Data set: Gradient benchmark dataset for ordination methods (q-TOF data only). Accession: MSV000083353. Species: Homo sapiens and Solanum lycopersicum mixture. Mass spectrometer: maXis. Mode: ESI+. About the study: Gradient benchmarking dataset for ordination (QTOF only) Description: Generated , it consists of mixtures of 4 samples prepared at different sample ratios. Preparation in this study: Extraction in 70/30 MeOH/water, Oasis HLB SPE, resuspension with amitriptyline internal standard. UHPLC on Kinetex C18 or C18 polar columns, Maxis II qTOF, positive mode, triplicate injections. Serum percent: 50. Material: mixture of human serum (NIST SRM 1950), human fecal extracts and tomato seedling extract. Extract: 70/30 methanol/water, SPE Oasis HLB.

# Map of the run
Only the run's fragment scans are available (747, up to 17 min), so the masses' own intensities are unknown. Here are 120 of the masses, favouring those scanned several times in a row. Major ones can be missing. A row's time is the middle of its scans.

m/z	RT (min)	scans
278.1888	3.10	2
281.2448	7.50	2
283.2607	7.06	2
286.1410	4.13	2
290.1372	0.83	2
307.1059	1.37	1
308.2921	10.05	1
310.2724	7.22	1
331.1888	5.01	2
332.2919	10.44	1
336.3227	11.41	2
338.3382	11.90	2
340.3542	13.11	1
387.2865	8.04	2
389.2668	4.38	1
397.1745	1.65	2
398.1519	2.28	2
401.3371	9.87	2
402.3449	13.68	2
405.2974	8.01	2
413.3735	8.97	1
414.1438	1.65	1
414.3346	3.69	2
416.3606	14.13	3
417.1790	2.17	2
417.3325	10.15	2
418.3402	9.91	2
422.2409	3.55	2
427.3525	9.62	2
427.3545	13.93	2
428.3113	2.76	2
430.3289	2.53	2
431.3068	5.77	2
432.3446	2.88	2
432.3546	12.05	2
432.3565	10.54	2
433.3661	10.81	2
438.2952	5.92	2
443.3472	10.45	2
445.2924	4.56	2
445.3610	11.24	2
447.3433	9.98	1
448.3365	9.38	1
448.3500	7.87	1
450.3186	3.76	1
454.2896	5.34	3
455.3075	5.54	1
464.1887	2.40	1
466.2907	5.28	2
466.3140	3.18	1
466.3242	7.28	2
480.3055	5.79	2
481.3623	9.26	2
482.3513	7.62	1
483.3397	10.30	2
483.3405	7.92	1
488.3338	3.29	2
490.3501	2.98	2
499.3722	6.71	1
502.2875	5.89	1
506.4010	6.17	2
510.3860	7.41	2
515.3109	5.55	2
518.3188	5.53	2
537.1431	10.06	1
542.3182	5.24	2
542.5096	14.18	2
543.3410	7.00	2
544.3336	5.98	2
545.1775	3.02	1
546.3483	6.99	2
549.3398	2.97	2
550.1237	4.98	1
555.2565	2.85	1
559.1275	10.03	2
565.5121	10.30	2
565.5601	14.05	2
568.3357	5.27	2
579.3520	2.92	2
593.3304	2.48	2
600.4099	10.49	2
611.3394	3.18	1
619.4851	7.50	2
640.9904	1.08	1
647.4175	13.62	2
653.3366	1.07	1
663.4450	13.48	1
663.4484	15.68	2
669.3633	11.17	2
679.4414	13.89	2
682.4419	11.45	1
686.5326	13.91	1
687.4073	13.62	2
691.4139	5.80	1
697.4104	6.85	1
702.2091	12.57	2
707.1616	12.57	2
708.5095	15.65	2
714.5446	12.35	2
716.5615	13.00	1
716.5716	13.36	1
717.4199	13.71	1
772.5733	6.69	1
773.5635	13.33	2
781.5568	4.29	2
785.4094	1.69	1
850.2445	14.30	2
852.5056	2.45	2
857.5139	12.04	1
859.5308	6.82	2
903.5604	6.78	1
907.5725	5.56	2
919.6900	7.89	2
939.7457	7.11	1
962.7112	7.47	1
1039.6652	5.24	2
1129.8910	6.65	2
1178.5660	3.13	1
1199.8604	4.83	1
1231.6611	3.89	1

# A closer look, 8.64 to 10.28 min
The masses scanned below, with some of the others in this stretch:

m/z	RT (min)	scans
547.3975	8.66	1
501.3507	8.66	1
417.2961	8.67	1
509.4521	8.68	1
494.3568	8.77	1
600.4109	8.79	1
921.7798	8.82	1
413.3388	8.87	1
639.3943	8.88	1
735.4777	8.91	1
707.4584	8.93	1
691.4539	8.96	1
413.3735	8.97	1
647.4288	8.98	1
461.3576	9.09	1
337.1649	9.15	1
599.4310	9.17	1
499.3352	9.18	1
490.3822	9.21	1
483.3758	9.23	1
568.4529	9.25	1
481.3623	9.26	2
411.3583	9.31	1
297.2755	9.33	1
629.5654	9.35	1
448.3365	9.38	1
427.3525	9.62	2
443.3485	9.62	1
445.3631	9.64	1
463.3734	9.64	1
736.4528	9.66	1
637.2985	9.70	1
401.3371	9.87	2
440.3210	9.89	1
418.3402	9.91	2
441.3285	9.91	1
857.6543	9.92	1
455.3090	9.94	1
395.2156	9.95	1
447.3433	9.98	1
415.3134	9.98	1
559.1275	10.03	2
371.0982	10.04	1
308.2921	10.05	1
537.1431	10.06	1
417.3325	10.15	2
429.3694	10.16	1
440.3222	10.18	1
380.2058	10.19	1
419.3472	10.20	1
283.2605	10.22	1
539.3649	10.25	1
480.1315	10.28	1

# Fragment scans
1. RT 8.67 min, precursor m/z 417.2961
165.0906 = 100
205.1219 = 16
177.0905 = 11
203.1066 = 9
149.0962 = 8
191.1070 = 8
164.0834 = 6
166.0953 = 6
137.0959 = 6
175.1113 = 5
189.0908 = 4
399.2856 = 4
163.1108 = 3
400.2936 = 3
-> Fragments: 205.1219 C13H17O2+, 203.1066 C13H15O2+, 177.0905 C11H13O2+, 165.0906 C10H13O2+. Ion C26H41O4+, likely [M+H]+ of C26H40O4; structure open. Confidence 0.77.

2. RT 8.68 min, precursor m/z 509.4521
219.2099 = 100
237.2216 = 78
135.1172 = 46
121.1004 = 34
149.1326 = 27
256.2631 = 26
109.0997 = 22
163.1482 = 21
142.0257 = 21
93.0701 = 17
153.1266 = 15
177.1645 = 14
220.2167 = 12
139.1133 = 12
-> Assigned product ions: 219.2099 C16H27+, 163.1482 C12H19+, 149.1326 C11H17+, 135.1172 C10H15+, 121.1004 C9H13+, 93.0701 C7H9+. The ion is C32H61O4+. Confidence 1.00. Likely class: Fatty Acyls.

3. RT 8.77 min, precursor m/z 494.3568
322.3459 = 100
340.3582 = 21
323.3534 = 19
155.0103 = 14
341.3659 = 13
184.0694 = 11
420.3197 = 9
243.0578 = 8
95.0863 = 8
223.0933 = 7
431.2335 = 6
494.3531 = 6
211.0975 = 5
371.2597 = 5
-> Tentative composition C25H53NO6P+. The call may need more than this one scan. Confidence 0.53.

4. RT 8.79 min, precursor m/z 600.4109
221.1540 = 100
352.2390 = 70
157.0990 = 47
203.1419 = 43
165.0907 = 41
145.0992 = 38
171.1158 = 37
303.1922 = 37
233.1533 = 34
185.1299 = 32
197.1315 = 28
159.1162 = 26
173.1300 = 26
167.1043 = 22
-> By mass alone: 171.1158 C13H15+, 159.1162 C12H15+.

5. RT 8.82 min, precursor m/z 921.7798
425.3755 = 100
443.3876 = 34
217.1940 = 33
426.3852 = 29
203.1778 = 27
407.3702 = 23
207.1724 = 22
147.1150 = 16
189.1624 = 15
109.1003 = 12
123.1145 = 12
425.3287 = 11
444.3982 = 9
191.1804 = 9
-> Peaks explained: 443.3876 C30H51O2+, 425.3755 C30H49O+, 217.1940 C16H25+, 203.1778 C15H23+. The ion is C60H105O6+. Confidence 0.96. Likely class: Prenol lipids.

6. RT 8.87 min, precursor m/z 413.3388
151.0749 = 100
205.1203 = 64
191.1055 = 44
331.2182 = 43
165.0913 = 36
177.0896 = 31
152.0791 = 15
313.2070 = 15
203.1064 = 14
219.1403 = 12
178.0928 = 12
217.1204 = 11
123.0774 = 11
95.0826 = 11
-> Unassigned.

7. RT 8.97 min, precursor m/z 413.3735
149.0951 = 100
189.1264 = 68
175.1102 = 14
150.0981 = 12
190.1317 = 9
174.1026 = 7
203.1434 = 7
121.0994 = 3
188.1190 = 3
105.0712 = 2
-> Peaks explained: 189.1264 C13H17O+, 149.0951 C10H13O+. [M+H-H2O]+ of C29H50O2; probably alpha-Tocopherol, Cc1c(C)c2c(c(C)c1O)CCC(C)(CCCC(C)CCCC(C)CCCC(C)C)O2 or a near isomer. Confidence 0.78. Likely class: Prenol lipids.
Structure candidates, most likely first:
alpha-Tocopherol, Cc1c(C)c2c(c(C)c1O)CCC(C)(CCCC(C)CCCC(C)CCCC(C)C)O2 as [M+H-H2O]+ 0.31
2,5,7,8-tetramethyl-2-(4,8,12-trimethyltridecyl)chromene, Cc1cc(C)c2c(c1C)OC(C)(CCCC(C)CCCC(C)CCCC(C)C)C=C2 as [M+H]+ (in silico) 0.04
2-hexadecyl-2,5,7,8-tetramethyl-3,4-dihydrochromen-6-ol, CCCCCCCCCCCCCCCCC1(C)CCc2c(C)c(O)c(C)c(C)c2O1 as [M+H-H2O]+ 0.03
Cc1cc(C)c2c(c1C)OC(C)(CCCC(C)CCCC(C)CCCC(C)C)C(O)C2 as [M+H-H2O]+ 0.03
Cc1c(C)c2c(c(C)c1O)CC(C)(CCCC(C)CCCC(C)CCCC(C)C)OC2 as [M+H-H2O]+ 0.03
other 0.56

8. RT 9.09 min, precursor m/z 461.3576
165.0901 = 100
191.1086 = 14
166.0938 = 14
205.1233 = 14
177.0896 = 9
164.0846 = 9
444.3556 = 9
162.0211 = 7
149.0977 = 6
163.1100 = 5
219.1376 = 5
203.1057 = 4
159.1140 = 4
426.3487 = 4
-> Tentative composition C29H49O4+. This scan alone may not settle the call. Confidence 0.78.
Structure candidates for C29H48O4 [M+H]+, most likely first:
13'-carboxy-alpha-tocopherol, Cc1c(C)c2c(c(C)c1O)CCC(C)(CCCC(C)CCCC(C)CCCC(C)C(=O)O)O2 0.29
other 0.71

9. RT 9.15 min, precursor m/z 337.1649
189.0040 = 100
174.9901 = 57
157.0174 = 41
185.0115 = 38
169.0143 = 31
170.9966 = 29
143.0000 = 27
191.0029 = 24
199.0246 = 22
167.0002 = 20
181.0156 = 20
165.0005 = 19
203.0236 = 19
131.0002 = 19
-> Likely metal adduct ion. Confidence 0.72.

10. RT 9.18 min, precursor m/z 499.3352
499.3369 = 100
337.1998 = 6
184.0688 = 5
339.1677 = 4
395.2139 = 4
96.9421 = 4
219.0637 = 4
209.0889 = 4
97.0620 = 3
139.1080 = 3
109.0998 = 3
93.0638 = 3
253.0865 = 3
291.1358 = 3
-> The ion is C29H48NaO5+. This scan alone may not settle the call.

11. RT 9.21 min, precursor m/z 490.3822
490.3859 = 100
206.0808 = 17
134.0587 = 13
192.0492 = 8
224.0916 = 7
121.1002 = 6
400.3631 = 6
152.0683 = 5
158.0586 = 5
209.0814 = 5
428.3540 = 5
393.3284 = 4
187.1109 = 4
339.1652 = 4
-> By mass alone: 121.1002 C9H13+.

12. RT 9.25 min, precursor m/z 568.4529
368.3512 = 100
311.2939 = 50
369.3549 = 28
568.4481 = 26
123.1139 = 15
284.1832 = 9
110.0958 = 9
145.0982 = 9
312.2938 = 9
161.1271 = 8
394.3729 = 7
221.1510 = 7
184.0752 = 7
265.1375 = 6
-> By mass alone: 110.0958 C7H12N+.

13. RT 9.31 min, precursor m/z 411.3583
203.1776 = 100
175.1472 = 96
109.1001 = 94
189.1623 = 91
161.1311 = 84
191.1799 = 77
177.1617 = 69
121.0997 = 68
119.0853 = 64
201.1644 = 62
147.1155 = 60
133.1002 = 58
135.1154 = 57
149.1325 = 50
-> Ion C29H47O+, likely [M+H]+ of C29H46O; structure open. Confidence 0.84. Likely class: Prenol lipids.
Structure candidates for C29H46O [M+H]+, most likely first:
CC1(C)CCC2CCC3(C)C(=CCC4C5(C)CCC(=O)C(C)(C)C5CCC43C)C2C1 0.16
CC1CCC2(C)CCC3(C)C(=CCC4C5(C)CCC(=O)C(C)C5CCC43C)C2C1C 0.03
other 0.81

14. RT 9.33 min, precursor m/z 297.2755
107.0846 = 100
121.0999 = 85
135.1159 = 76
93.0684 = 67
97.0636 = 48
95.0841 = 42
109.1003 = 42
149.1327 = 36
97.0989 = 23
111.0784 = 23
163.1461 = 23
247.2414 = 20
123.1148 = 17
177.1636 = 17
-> Fragments: 135.1159 C10H15+, 121.0999 C9H13+, 107.0846 C8H11+, 97.0636 C6H9O+. Ion C19H37O2+, likely [M+H]+ of C19H36O2; structure open. Confidence 0.81. Likely class: Fatty Acyls.

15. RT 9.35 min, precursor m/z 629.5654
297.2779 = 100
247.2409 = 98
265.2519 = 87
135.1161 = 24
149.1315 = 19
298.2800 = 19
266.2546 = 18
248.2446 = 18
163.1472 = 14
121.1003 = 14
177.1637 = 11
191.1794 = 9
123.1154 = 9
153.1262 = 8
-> Peaks explained: 297.2779 C19H37O2+, 265.2519 C18H33O+, 247.2409 C18H31+, 135.1161 C10H15+. The ion is C38H77O6+. Confidence 0.99.

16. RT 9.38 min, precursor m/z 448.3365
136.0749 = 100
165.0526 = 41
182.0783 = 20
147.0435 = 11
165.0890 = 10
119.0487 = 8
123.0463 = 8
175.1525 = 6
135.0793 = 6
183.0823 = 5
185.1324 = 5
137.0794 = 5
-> Tentative composition C27H46NO4+. This scan alone may not settle the call. Confidence 0.67.

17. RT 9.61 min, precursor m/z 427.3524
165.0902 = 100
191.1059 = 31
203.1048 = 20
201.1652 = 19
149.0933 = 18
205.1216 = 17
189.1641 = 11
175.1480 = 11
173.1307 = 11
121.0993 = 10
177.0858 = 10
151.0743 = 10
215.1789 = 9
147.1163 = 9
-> Tentative composition C29H47O2+. This scan alone may not settle the call. Confidence 0.83.

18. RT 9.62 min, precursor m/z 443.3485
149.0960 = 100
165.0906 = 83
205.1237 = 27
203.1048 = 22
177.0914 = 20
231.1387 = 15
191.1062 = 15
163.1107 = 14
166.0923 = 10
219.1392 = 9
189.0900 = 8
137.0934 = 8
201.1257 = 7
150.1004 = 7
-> Tentative composition C29H47O3+. Confidence 0.53.
Structure candidates, most likely first:
13'-carboxy-alpha-tocopherol, Cc1c(C)c2c(c(C)c1O)CCC(C)(CCCC(C)CCCC(C)CCCC(C)C(=O)O)O2 as [M+H-H2O]+ 0.06
CC(C)=CCCC(C)=CCCC(C)=CCCC(C)(O)CCc1c(C)c(O)c(C)c(C)c1O as [M+H]+ 0.04
other 0.90

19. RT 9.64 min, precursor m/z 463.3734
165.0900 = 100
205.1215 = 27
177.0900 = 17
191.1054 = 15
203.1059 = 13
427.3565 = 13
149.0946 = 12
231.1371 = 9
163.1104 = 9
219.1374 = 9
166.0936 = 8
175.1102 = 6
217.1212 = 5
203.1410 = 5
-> Peaks explained: 205.1215 C13H17O2+, 191.1054 C12H15O2+, 177.0900 C11H13O2+, 165.0900 C10H13O2+. Ion C29H51O4+, likely [M+H]+ of C29H50O4; structure open. Confidence 0.98. Likely class: Prenol lipids.
Structure candidates for C29H50O4 [M+H]+, most likely first:
Cc1c(C)c2c(c(C)c1O)CCC(C)(CCCC(C)CCCC(C)(O)CCCC(C)(C)O)O2 0.22
Cc1c(C)c2c(c(C)c1O)CCC(C)(CCCC(C)CC(O)CC(C)CCCC(C)(C)O)O2 0.05
CC1=C(C)C(=O)C(CCC(C)(O)CCCC(C)CCCC(C)CCCC(C)CO)=C(C)C1=O 0.04
other 0.69

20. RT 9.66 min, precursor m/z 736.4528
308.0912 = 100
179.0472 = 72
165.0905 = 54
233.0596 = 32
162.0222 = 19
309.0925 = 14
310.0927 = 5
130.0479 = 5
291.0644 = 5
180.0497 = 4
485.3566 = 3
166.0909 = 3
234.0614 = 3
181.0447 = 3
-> Fragment formulas: 179.0472 C5H11N2O3S+, 165.0905 C10H13O2+. Ion C39H66N3O8S+, likely [M+H]+ of C39H65N3O8S; structure open. Confidence 0.90.

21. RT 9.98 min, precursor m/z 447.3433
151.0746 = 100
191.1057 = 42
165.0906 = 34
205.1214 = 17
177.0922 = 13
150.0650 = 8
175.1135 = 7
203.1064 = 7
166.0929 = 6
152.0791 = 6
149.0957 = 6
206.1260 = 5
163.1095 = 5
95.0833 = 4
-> Fragments: 191.1057 C12H15O2+, 165.0906 C10H13O2+, 151.0746 C9H11O2+. Tentatively 13'-Carboxy-gamma-tocopherol, Cc1c(O)cc2c(c1C)OC(C)(CCCC(C)CCCC(C)CCCC(C)C(=O)O)CC2 or a related isomer (C28H46O4, [M+H]+). Confidence 0.51. Likely class: Prenol lipids.
Structure candidates for C28H46O4 [M+H]+, most likely first:
13'-Carboxy-gamma-tocopherol, Cc1c(O)cc2c(c1C)OC(C)(CCCC(C)CCCC(C)CCCC(C)C(=O)O)CC2 0.32
CC1=C(C)C(=O)C(CCC(C)CCCC(C)CCCC(C)CCCC(C)C(=O)O)=CC1=O 0.11
COc1cc(C)c2c(c1)CCC(C)(CCCC(C)CCCC(C)CCCC(C)C(=O)O)O2 0.03
other 0.54

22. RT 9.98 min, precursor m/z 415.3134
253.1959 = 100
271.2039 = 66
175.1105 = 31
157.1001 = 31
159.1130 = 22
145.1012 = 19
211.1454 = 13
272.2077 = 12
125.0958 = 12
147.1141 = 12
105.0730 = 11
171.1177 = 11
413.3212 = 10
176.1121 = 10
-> By mass alone: 157.1001 C12H13+, 145.1012 C11H13+, 125.0958 C8H13O+.

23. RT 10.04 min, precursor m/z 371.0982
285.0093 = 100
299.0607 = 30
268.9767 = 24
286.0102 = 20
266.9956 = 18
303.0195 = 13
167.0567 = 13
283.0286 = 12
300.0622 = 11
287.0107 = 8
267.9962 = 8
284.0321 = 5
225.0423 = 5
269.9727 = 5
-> Likely siloxane background ion. Confidence 0.95.

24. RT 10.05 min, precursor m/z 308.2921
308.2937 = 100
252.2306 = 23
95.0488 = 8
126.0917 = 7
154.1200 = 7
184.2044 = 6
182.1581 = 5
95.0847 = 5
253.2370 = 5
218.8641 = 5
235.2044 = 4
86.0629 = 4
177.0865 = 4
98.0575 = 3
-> Assigned ions: 252.2306 C16H30NO+, 184.2044 C12H26N+, 126.0917 C7H12NO+, 95.0488 C6H7O+. Tentatively the lipid FA 16:2 amide of isobutylamine (C20H37NO, [M+H]+). Confidence 0.70.

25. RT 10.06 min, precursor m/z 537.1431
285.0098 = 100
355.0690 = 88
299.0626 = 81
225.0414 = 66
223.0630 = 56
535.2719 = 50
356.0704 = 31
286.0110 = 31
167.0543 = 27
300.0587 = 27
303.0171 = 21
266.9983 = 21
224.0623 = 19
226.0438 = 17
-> Likely siloxane background ion. Confidence 0.95.

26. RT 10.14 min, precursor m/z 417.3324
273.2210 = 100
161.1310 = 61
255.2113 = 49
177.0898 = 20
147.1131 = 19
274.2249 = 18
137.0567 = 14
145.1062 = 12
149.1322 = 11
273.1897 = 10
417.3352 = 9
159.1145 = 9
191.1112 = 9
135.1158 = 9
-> By mass alone: 161.1310 C12H17+, 149.1322 C11H17+, 135.1158 C10H15+.

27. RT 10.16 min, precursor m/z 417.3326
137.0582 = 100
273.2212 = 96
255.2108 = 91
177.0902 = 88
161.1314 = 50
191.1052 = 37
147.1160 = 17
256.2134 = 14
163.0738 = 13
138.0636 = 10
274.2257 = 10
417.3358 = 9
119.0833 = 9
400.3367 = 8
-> Tentatively Tigogenin, CC1CCC2(OC1)OC1CC3C4CCC5CC(O)CCC5(C)C4CCC3(C)C1C2C or a related isomer (C27H44O3, [M+H]+). Confidence 0.70. Likely class: Prenol lipids. This scan alone may not settle the call.
Structure candidates for C27H44O3 [M+H]+, most likely first:
Tigogenin, CC1CCC2(OC1)OC1CC3C4CCC5CC(O)CCC5(C)C4CCC3(C)C1C2C 0.34
CC1CCC2(OC1)OC1CC3C4CCC5CCC(O)CC5(C)C4CCC3(C)C1C2C 0.16
CC1=C(CCC(C)CO)OC2CC3C4CCC5CC(O)CCC5(C)C4CCC3(C)C12 0.09
CC1CCC2(OC1)OC1CC3C4CCC5CCCCC5(C)C4CC(O)C3(C)C1C2C 0.07
CC1COC2(CC3C(CC4C5CCC6CC(O)CCC6(C)C5CCC34C)O2)C(C)C1 0.05
other 0.29

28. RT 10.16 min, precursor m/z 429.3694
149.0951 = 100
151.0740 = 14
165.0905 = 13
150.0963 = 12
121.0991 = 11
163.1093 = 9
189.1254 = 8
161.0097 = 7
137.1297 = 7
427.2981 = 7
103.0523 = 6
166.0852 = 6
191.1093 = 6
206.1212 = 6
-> Formula candidates: C29H49O2+ 0.47.

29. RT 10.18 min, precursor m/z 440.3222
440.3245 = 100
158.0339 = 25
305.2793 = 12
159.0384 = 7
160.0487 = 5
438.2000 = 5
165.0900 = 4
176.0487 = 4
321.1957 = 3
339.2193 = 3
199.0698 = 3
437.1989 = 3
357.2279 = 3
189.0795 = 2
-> Unknown.

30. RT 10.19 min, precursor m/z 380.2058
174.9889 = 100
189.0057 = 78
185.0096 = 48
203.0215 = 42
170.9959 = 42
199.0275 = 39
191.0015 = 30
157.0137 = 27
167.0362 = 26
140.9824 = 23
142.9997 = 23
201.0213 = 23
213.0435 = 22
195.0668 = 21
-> Likely metal adduct ion. Confidence 0.60.

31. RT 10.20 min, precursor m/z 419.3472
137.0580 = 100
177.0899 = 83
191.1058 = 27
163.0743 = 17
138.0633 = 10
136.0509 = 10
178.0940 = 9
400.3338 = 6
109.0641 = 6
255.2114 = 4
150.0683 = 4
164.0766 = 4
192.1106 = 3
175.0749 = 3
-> Fragments: 191.1058 C12H15O2+, 177.0899 C11H13O2+, 163.0743 C10H11O2+, 109.0641 C7H9O+. The ion is C27H47O3+. Confidence 1.00. Likely class: Prenol lipids.

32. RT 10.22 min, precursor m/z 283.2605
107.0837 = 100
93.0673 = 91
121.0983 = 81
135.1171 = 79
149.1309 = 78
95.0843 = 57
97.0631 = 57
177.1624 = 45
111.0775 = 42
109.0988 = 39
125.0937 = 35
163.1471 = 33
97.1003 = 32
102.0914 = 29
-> By mass alone: 97.1003 C7H13+, 95.0843 C7H11+.

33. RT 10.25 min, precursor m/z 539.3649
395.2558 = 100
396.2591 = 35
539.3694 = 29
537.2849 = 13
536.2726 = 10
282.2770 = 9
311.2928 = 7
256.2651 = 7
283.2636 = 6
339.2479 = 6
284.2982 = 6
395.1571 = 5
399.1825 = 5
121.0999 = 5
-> Peaks explained: 395.2558 C24H36NaO3+, 339.2479 C18H36NaO4+, 311.2928 C20H39O2+, 121.0999 C9H13+. Ion C32H52NaO5+, likely [M+Na]+ of C32H52O5; structure open. Confidence 0.73.
Structure candidates for C32H52O5 [M+Na]+, most likely first:
CCCCCCCC(=O)OC1CCC2(C)C(CCC3C2CC(=O)C2(C)C(C(C)CCC(=O)O)CCC32)C1 (in silico) 0.15
other 0.85

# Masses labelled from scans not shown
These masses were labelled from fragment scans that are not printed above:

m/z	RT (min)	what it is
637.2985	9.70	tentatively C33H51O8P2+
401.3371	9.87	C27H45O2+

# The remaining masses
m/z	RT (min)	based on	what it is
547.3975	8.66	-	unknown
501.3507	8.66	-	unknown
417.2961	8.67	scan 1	probably C26H40O4 [M+H]+
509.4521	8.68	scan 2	C32H61O4+
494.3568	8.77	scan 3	tentatively C25H53NO6P+
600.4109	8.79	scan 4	unknown
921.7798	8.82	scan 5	C60H105O6+
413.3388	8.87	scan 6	unknown
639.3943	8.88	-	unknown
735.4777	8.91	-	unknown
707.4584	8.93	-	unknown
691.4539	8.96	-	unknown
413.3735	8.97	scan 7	likely alpha-Tocopherol or an isomer, C29H50O2 [M+H-H2O]+
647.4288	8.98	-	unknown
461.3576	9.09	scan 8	tentatively C29H49O4+
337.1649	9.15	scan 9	probably a metal adduct ion
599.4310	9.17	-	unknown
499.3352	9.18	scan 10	probably C29H48NaO5+
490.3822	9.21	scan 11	unknown
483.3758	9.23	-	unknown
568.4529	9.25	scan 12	unknown
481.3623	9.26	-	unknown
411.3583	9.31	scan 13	probably C29H46O [M+H]+
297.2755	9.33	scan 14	probably C19H36O2 [M+H]+
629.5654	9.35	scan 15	C38H77O6+
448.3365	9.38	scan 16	tentatively C27H46NO4+
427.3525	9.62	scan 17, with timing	probably [M+H-2H2O]+ of the molecule that gives 463.3734 (C29H50O4)
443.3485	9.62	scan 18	tentatively C29H47O3+
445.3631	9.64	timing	probably [M+H-H2O]+ of the molecule that gives 463.3734 (C29H50O4)
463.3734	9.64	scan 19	probably C29H50O4 [M+H]+
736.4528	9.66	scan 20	probably C39H65N3O8S [M+H]+
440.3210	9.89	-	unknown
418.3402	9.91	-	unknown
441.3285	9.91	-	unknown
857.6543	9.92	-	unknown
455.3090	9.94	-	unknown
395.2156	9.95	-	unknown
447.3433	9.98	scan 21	tentatively 13'-Carboxy-gamma-tocopherol or an isomer, C28H46O4 [M+H]+
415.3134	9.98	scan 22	unknown
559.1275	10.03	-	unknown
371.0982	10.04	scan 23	probably a siloxane background ion
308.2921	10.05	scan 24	tentatively FA 16:2 amide of isobutylamine, C20H37NO [M+H]+
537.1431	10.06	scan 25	probably a siloxane background ion
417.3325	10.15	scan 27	tentatively Tigogenin or an isomer, C27H44O3 [M+H]+
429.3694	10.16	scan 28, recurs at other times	unknown (perhaps background, or a peak's tail)
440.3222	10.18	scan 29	unknown
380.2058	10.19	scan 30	probably a metal adduct ion
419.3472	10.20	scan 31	C27H47O3+
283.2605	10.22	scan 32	unknown
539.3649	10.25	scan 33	probably C32H52O5 [M+Na]+
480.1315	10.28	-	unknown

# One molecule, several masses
- At 9.64 min, 3 masses probably come from one molecule, C29H50O4: 463.3734 [M+H]+, 445.3631 [M+H-H2O]+ and 427.3525 [M+H-2H2O]+.